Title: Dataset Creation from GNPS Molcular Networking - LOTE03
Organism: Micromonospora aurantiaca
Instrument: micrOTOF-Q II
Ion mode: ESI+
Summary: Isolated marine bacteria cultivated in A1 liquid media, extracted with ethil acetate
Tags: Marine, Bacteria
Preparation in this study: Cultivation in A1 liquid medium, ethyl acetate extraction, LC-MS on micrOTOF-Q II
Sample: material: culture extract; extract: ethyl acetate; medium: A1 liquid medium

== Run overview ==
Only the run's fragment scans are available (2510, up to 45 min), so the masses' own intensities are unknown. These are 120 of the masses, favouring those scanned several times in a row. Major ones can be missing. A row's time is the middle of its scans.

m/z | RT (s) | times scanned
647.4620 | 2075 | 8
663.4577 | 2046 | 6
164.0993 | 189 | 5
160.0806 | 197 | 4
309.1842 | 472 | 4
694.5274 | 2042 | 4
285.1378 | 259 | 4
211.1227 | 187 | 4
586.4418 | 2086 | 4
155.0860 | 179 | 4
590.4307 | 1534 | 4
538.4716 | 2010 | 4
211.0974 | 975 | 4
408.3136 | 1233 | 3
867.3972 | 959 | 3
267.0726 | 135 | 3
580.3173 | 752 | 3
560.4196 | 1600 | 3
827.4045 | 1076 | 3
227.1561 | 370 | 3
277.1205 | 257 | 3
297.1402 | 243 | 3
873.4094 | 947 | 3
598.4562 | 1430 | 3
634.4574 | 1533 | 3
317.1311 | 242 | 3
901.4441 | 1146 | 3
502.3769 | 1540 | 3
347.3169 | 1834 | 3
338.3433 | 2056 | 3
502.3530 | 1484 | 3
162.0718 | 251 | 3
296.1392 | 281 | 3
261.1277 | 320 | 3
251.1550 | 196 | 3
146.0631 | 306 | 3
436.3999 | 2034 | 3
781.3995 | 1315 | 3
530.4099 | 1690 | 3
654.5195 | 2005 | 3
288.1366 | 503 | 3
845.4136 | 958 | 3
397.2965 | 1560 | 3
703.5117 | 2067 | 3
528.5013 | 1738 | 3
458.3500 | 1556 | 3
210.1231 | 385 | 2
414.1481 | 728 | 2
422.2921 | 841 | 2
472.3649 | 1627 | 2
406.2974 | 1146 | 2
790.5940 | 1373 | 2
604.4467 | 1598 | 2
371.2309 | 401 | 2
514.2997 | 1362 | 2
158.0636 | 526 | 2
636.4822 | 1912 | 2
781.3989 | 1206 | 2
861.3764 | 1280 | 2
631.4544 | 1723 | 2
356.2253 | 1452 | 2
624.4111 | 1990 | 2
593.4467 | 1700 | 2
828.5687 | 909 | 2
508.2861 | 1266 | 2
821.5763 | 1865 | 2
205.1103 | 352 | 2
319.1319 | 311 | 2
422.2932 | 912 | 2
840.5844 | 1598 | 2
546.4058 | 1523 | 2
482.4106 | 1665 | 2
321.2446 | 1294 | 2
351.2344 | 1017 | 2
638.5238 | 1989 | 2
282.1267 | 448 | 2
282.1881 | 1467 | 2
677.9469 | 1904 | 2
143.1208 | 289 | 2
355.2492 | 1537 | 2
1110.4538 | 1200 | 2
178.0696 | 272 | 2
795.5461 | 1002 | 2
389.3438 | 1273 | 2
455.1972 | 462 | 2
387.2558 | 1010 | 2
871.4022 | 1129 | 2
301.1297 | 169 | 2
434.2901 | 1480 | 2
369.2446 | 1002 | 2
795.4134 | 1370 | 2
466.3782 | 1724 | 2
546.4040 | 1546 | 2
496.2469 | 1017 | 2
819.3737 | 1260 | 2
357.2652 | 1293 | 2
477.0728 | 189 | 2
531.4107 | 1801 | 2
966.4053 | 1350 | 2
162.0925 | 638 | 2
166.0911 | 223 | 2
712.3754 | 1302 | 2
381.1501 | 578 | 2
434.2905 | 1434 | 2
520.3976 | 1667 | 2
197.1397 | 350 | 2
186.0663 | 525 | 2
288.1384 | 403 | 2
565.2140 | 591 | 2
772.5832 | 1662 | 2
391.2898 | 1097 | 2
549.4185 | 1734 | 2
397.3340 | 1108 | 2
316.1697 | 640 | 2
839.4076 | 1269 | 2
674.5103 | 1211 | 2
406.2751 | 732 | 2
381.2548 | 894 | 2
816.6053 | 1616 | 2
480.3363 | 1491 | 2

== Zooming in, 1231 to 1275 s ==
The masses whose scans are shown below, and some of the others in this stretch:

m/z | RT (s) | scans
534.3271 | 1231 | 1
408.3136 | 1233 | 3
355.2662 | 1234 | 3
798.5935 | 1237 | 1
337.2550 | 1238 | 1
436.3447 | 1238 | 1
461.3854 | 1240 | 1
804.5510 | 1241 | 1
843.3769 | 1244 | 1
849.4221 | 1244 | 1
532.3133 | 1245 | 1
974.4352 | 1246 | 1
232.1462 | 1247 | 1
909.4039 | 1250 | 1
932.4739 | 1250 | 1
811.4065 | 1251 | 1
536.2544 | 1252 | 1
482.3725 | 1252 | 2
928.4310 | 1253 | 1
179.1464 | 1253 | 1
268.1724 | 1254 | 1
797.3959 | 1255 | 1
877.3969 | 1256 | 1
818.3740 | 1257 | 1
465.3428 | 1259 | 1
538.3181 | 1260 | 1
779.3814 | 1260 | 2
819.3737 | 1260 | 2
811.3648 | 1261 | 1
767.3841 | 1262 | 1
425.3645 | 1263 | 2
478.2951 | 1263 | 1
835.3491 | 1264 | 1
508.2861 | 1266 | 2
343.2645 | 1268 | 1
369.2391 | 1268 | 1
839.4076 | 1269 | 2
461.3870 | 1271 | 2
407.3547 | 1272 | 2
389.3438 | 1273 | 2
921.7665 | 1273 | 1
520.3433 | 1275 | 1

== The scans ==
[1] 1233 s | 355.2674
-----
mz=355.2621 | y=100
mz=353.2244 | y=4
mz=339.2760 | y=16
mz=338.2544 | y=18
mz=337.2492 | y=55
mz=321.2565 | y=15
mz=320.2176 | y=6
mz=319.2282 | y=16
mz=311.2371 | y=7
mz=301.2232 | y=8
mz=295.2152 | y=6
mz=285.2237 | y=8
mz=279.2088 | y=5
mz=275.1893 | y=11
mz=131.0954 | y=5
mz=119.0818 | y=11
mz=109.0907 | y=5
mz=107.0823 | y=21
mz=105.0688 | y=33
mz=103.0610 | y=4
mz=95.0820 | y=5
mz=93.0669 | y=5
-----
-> Composition C24H35O2+; not identified further. May be an in-source fragment.

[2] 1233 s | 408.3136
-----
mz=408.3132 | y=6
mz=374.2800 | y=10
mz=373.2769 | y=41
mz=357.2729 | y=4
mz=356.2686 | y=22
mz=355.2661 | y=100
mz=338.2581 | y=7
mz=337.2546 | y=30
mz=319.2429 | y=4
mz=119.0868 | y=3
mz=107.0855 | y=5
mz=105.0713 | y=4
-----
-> Composition C24H42NO4+; not identified further. Class: Steroids and steroid derivatives.
Peak formulas, by exact mass:
- 408.3132: C24H42NO4+ (precursor)
- 373.2769: C24H37O3+ loss of H2O + NH3
- 355.2661: C24H35O2+ loss of 2 H2O + NH3
- 337.2546: C24H33O+
- 107.0855: C8H11+
- 105.0713: C8H9+

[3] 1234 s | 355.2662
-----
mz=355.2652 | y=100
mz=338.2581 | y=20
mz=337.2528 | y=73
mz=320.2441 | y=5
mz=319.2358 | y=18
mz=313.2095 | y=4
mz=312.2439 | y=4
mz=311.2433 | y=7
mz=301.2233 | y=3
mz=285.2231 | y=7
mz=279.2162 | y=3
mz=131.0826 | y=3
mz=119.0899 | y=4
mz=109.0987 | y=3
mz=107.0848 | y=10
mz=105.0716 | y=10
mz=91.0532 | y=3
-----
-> Best ion formula, uncertain: C24H35O2+. May be an in-source fragment.
Peak formulas, by exact mass:
- 355.2652: C24H35O2+ (precursor)
- 337.2528: C24H33O+ loss of H2O
- 285.2231: C20H29O+ loss of C4H6O
- 107.0848: C8H11+
- 105.0716: C8H9+

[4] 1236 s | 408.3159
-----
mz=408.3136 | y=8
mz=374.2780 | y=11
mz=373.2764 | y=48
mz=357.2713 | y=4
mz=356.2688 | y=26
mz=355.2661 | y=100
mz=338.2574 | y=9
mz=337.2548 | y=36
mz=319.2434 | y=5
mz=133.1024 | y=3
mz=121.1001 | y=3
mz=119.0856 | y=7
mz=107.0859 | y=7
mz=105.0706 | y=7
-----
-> C24H42NO4+; most likely C24H38O4 as [M+NH4]+. No structure assigned. Class: Steroids and steroid derivatives.
Peak formulas, by exact mass:
- 408.3136: C24H42NO4+ (precursor)
- 373.2764: C24H37O3+ loss of H2O + NH3
- 355.2661: C24H35O2+ loss of 2 H2O + NH3
- 337.2548: C24H33O+
- 319.2434: C24H31+
- 119.0856: C9H11+
- 107.0859: C8H11+
- 105.0706: C8H9+

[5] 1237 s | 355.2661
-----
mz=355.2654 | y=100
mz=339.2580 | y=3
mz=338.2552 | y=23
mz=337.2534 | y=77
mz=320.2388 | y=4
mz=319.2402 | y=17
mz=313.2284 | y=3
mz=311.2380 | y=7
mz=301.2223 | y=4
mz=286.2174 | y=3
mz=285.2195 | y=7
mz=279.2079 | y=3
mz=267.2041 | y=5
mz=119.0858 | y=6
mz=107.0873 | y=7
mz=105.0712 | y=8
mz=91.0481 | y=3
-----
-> Best ion formula, uncertain: C24H35O2+. This ion alone may not settle the call.
Peak formulas, by exact mass:
- 355.2654: C24H35O2+ (precursor)
- 337.2534: C24H33O+ loss of H2O
- 319.2402: C24H31+ loss of 2 H2O
- 311.2380: C22H31O+ loss of C2H4O
- 285.2195: C20H29O+ loss of C4H6O
- 119.0858: C9H11+
- 107.0873: C8H11+
- 105.0712: C8H9+

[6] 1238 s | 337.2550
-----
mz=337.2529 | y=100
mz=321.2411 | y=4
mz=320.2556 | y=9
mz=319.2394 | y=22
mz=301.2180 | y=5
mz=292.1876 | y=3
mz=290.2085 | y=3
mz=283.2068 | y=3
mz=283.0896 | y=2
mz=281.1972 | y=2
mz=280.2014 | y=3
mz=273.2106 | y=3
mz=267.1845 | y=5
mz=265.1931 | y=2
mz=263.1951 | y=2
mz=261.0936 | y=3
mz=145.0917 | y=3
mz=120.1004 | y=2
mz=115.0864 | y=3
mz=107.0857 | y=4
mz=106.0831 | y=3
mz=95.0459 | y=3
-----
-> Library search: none. No formula scored well. Fragments with one fitting formula: 120.1004 C5H14NO2+, 115.0864 C5H11N2O+.

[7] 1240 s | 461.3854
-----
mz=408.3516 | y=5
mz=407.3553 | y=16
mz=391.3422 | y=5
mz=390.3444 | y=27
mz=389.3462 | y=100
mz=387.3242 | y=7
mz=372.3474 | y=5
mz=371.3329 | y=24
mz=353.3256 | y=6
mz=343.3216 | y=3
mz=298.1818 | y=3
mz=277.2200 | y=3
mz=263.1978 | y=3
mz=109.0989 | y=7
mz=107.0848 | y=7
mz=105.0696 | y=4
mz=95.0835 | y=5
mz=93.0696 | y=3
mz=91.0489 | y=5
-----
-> C26H53O6+; most likely C26H52O6 as [M+H]+. No structure assigned.
Peak formulas, by exact mass:
- 407.3553: C26H47O3+ loss of 3 H2O
- 391.3422: C22H47O5+ loss of C4H6O
- 389.3462: C26H45O2+
- 371.3329: C26H43O+
- 107.0848: C8H11+

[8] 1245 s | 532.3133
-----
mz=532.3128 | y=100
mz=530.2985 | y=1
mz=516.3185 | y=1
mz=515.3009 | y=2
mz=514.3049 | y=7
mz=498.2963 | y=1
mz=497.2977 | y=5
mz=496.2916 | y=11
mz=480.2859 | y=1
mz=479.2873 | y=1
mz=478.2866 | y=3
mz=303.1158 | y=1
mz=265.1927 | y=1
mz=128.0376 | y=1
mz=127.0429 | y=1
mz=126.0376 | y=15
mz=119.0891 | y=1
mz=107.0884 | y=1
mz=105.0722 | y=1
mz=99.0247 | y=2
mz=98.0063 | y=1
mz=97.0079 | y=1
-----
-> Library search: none. No formula scored well. Neutral losses: H2O to 514.3049, 2 H2O to 496.2916.

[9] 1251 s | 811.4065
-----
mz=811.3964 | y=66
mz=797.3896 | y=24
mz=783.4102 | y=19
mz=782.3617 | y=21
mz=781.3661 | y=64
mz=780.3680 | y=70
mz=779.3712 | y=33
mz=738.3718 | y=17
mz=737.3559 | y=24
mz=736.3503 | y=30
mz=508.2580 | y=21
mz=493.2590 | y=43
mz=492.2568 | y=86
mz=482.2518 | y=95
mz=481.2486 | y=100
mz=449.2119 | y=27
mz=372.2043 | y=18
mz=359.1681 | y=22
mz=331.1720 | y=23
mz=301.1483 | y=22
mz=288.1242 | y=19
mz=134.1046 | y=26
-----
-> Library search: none. No formula scored well. Neutral losses: CO to 783.4102, CH5N to 780.3680.

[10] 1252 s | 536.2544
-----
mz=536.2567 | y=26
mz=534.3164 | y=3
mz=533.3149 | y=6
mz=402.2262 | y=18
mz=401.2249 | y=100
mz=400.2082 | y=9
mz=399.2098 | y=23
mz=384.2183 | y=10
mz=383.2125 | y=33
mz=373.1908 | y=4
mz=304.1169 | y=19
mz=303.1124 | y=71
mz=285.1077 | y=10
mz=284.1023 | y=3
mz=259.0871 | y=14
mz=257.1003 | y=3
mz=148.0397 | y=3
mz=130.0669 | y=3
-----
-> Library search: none. Ranked ion formulas (unconfirmed): C27H38NO10+ 0.47.

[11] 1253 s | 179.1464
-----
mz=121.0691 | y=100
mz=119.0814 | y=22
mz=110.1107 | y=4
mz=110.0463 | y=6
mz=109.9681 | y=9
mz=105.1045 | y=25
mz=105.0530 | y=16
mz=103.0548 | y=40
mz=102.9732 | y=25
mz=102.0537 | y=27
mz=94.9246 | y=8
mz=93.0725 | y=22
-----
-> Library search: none. No formula scored well.

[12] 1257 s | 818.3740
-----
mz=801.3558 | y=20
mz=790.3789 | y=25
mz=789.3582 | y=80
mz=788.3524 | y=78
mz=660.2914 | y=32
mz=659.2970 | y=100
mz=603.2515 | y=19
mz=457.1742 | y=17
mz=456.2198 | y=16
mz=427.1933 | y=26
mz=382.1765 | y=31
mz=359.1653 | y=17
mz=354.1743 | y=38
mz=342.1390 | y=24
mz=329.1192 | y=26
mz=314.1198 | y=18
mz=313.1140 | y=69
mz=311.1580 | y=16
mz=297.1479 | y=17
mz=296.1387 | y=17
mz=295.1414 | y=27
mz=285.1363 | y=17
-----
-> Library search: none. No formula scored well. Neutral losses: CO to 790.3789.

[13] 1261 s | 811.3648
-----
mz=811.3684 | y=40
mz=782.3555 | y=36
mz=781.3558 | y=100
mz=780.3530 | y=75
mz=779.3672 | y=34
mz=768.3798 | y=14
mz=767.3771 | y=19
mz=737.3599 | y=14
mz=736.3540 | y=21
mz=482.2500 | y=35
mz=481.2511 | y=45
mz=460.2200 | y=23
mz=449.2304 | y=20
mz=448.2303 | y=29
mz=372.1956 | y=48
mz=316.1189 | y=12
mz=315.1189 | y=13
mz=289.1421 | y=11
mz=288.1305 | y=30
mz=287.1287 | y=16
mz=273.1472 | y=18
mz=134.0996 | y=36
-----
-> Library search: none. No formula scored well. Neutral losses: CH2O to 781.3558, CO2 to 767.3771, C2H2O3 to 737.3599.

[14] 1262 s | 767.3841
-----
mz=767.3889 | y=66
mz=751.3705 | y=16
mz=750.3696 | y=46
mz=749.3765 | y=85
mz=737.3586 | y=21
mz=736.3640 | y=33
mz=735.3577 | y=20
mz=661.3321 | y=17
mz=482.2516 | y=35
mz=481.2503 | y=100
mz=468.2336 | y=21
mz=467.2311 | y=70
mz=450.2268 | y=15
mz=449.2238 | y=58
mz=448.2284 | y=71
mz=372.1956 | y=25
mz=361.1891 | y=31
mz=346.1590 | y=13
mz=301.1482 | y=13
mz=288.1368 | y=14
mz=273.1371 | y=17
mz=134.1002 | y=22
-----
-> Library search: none. No formula scored well. Neutral losses: H2O to 749.3765, CH4O to 735.3577.

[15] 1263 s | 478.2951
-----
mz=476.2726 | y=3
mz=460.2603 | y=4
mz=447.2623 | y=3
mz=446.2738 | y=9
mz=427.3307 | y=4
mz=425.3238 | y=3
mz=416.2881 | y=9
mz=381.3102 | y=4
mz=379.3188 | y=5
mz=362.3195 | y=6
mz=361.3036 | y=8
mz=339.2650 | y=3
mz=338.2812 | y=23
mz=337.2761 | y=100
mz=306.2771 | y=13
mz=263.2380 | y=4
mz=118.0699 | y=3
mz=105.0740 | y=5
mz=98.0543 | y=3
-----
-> Fragments are those of a lysophosphatidylethanolamine. Mass fits LPE 18:2, C23H44NO7P, as [M+H]+.
Peak formulas, by exact mass:
- 416.2881: C22H43NO4P+ loss of CH2O3
- 337.2761: C21H37O3+ loss of C2H8NO4P
- 306.2771: C20H36NO+ loss of C3H9O6P

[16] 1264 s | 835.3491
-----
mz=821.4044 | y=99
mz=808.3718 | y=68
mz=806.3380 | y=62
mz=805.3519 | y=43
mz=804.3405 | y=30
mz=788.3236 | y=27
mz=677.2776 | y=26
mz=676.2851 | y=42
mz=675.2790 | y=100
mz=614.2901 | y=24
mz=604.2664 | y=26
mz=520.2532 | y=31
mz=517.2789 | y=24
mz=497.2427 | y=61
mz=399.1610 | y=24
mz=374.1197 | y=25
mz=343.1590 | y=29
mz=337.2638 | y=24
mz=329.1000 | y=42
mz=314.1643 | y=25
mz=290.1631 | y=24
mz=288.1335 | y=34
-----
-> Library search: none. No formula scored well.

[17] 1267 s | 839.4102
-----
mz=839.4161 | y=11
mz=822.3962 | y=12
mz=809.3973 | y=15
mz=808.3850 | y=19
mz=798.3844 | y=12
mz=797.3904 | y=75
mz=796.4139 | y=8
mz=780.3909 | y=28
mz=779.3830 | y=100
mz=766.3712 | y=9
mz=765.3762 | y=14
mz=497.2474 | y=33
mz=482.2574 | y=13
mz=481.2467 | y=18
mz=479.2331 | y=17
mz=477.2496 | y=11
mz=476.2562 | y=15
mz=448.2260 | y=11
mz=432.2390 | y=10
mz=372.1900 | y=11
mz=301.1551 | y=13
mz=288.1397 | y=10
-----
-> Best ion formula, uncertain: C42H56N8NaO9+.
Peak formulas, by exact mass:
- 839.4161: C42H56N8NaO9+ (precursor)
- 809.3973: C41H54N8NaO8+ loss of CH2O
- 779.3830: C40H52N8NaO7+ loss of C2H4O2

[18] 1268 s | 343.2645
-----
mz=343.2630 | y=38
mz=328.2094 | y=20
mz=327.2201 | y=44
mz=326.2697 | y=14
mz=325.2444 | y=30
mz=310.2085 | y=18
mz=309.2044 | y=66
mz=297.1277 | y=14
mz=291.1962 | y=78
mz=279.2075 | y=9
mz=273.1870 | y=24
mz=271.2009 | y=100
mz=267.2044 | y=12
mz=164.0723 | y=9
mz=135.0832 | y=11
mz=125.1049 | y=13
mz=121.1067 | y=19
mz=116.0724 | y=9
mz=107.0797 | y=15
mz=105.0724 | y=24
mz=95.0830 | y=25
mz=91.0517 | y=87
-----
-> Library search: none. No formula scored well. Fragments with one fitting formula: 116.0724 C5H10NO2+.

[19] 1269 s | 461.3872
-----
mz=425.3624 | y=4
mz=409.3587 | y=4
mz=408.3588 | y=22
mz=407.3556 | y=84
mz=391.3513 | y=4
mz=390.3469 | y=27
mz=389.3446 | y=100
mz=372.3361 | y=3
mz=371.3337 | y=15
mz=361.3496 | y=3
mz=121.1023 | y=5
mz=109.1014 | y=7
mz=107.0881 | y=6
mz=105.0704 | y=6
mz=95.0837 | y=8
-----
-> C26H53O6+; most likely C26H52O6 as [M+H]+. No structure assigned. Class: Fatty Acyls.
Peak formulas, by exact mass:
- 425.3624: C26H49O4+ loss of 2 H2O
- 407.3556: C26H47O3+ loss of 3 H2O
- 389.3446: C26H45O2+
- 371.3337: C26H43O+
- 121.1023: C9H13+
- 109.1014: C8H13+
- 105.0704: C8H9+
- 95.0837: C7H11+

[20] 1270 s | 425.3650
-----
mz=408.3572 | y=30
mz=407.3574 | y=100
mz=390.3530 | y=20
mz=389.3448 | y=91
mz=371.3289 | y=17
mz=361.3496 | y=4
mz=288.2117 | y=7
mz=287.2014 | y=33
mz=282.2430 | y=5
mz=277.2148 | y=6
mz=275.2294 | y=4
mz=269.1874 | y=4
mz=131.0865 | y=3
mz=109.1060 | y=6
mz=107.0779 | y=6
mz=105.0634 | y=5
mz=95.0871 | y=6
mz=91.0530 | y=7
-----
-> Best ion formula, uncertain: C26H49O4+.
Peak formulas, by exact mass:
- 389.3448: C26H45O2+ loss of 2 H2O
- 371.3289: C26H43O+ loss of 3 H2O
- 361.3496: C25H45O+ loss of CH2O2 + H2O
- 95.0871: C7H11+
- 91.0530: C7H7+

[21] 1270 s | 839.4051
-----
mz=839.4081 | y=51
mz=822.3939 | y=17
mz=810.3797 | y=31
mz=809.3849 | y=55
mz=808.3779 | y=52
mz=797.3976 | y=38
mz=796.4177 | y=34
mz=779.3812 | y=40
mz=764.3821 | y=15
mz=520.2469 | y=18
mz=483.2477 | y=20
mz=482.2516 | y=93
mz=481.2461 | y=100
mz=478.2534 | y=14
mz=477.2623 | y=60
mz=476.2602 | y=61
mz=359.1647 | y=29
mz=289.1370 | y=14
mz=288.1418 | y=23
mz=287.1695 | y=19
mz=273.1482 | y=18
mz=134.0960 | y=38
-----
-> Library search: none. No formula scored well. Neutral losses: C2H2O to 797.3976, C2H4O2 to 779.3812.

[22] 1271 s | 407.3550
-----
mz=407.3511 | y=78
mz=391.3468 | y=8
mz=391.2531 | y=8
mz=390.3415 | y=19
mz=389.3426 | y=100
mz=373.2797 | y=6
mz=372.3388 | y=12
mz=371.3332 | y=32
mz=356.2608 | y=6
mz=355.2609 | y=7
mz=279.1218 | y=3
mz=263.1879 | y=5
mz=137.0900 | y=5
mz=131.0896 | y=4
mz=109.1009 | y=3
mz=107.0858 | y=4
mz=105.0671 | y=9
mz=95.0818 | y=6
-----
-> Best ion formula, uncertain: C26H47O3+.
Peak formulas, by exact mass:
- 407.3511: C26H47O3+ (precursor)
- 389.3426: C26H45O2+ loss of H2O
- 371.3332: C26H43O+ loss of 2 H2O
- 107.0858: C8H11+

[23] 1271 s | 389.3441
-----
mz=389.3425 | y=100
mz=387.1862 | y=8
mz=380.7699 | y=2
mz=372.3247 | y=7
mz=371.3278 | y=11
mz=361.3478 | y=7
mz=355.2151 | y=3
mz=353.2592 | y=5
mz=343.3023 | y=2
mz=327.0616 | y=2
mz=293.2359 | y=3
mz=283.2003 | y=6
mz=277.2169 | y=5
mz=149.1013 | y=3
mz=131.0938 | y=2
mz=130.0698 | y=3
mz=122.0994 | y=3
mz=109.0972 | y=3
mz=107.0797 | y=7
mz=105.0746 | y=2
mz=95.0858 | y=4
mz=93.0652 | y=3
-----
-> Best ion formula, uncertain: C26H45O2+.

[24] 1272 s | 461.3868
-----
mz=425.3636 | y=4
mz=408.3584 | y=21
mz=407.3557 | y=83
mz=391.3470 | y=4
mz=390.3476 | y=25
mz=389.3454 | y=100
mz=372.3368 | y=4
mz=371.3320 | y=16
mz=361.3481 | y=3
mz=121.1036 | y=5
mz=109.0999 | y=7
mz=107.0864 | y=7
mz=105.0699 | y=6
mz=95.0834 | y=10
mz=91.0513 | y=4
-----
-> C26H53O6+; most likely C26H52O6 as [M+H]+. No structure assigned. Class: Fatty Acyls.
Peak formulas, by exact mass:
- 425.3636: C26H49O4+ loss of 2 H2O
- 407.3557: C26H47O3+ loss of 3 H2O
- 389.3454: C26H45O2+
- 371.3320: C26H43O+
- 109.0999: C8H13+
- 107.0864: C8H11+
- 105.0699: C8H9+

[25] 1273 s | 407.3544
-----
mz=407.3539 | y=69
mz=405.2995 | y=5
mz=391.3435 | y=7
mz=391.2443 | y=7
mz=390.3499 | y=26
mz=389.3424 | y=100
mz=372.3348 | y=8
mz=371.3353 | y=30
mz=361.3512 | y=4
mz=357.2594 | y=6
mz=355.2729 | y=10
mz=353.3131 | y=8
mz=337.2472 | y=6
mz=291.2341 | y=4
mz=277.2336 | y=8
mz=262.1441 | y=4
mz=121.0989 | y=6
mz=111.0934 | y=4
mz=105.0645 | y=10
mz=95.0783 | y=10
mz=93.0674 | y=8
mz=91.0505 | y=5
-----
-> Best ion formula, uncertain: C26H47O3+.
Peak formulas, by exact mass:
- 407.3539: C26H47O3+ (precursor)
- 389.3424: C26H45O2+ loss of H2O
- 371.3353: C26H43O+ loss of 2 H2O

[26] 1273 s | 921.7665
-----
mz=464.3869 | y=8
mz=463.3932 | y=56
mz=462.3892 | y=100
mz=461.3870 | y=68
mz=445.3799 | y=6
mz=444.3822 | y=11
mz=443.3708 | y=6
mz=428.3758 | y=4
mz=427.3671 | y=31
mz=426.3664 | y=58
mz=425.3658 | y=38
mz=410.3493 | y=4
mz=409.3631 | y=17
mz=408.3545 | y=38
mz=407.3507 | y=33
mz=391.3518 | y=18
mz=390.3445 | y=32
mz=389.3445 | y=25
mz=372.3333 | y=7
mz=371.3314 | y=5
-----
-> Comes out with scan 19, and together they fit one molecule, C26H52O6, as [M+H]+ there and [2M+H]+ here. The ion is then C52H105O12+.
Peak formulas, by exact mass:
- 463.3932: C33H51O+
- 461.3870: C26H53O6+
- 445.3799: C33H49+
- 425.3658: C26H49O4+
- 407.3507: C26H47O3+
- 389.3445: C26H45O2+
- 371.3314: C26H43O+

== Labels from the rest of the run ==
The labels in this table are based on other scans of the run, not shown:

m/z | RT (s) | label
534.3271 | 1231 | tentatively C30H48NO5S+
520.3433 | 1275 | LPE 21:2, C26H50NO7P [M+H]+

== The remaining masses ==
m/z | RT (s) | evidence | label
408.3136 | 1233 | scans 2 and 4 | probably C24H38O4 [M+NH4]+
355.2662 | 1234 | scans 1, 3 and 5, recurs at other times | probably C24H35O2+ (perhaps background, or a peak's tail)
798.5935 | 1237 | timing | probably [2M+NH4]+ of the molecule that gives 408.3136 (C24H38O4)
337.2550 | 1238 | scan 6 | unknown
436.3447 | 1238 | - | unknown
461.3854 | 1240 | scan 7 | probably C26H52O6 [M+H]+
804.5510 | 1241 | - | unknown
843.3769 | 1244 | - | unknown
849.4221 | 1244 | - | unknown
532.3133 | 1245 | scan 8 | unknown
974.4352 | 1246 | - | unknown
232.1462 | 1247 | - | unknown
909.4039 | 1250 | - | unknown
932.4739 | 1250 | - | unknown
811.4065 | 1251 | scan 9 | unknown
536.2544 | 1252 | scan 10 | unknown
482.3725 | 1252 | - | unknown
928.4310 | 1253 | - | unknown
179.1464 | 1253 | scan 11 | unknown
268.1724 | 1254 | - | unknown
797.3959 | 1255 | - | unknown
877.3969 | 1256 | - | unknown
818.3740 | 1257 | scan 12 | unknown
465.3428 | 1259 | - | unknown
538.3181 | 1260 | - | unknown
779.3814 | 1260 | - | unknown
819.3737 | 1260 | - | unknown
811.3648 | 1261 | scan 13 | unknown
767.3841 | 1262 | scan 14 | unknown
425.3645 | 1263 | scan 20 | tentatively C26H49O4+
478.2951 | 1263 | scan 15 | LPE 18:2, C23H44NO7P [M+H]+
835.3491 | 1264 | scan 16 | unknown
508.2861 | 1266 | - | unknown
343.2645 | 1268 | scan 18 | unknown
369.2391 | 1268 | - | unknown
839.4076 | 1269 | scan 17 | tentatively C42H56N8NaO9+
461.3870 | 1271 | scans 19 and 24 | probably C26H52O6 [M+H]+
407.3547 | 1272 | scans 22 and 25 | tentatively C26H47O3+
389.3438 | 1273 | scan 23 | tentatively C26H45O2+
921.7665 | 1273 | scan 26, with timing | probably [2M+H]+ of the molecule that gives 461.3870 (C26H52O6)

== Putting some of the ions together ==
- At 1233 s, 2 masses probably come from one molecule, C24H38O4: 408.3136 [M+NH4]+ and 798.5935 [2M+NH4]+.
- At 1271 s, 2 masses probably come from one molecule, C26H52O6: 461.3870 [M+H]+ and 921.7665 [2M+H]+.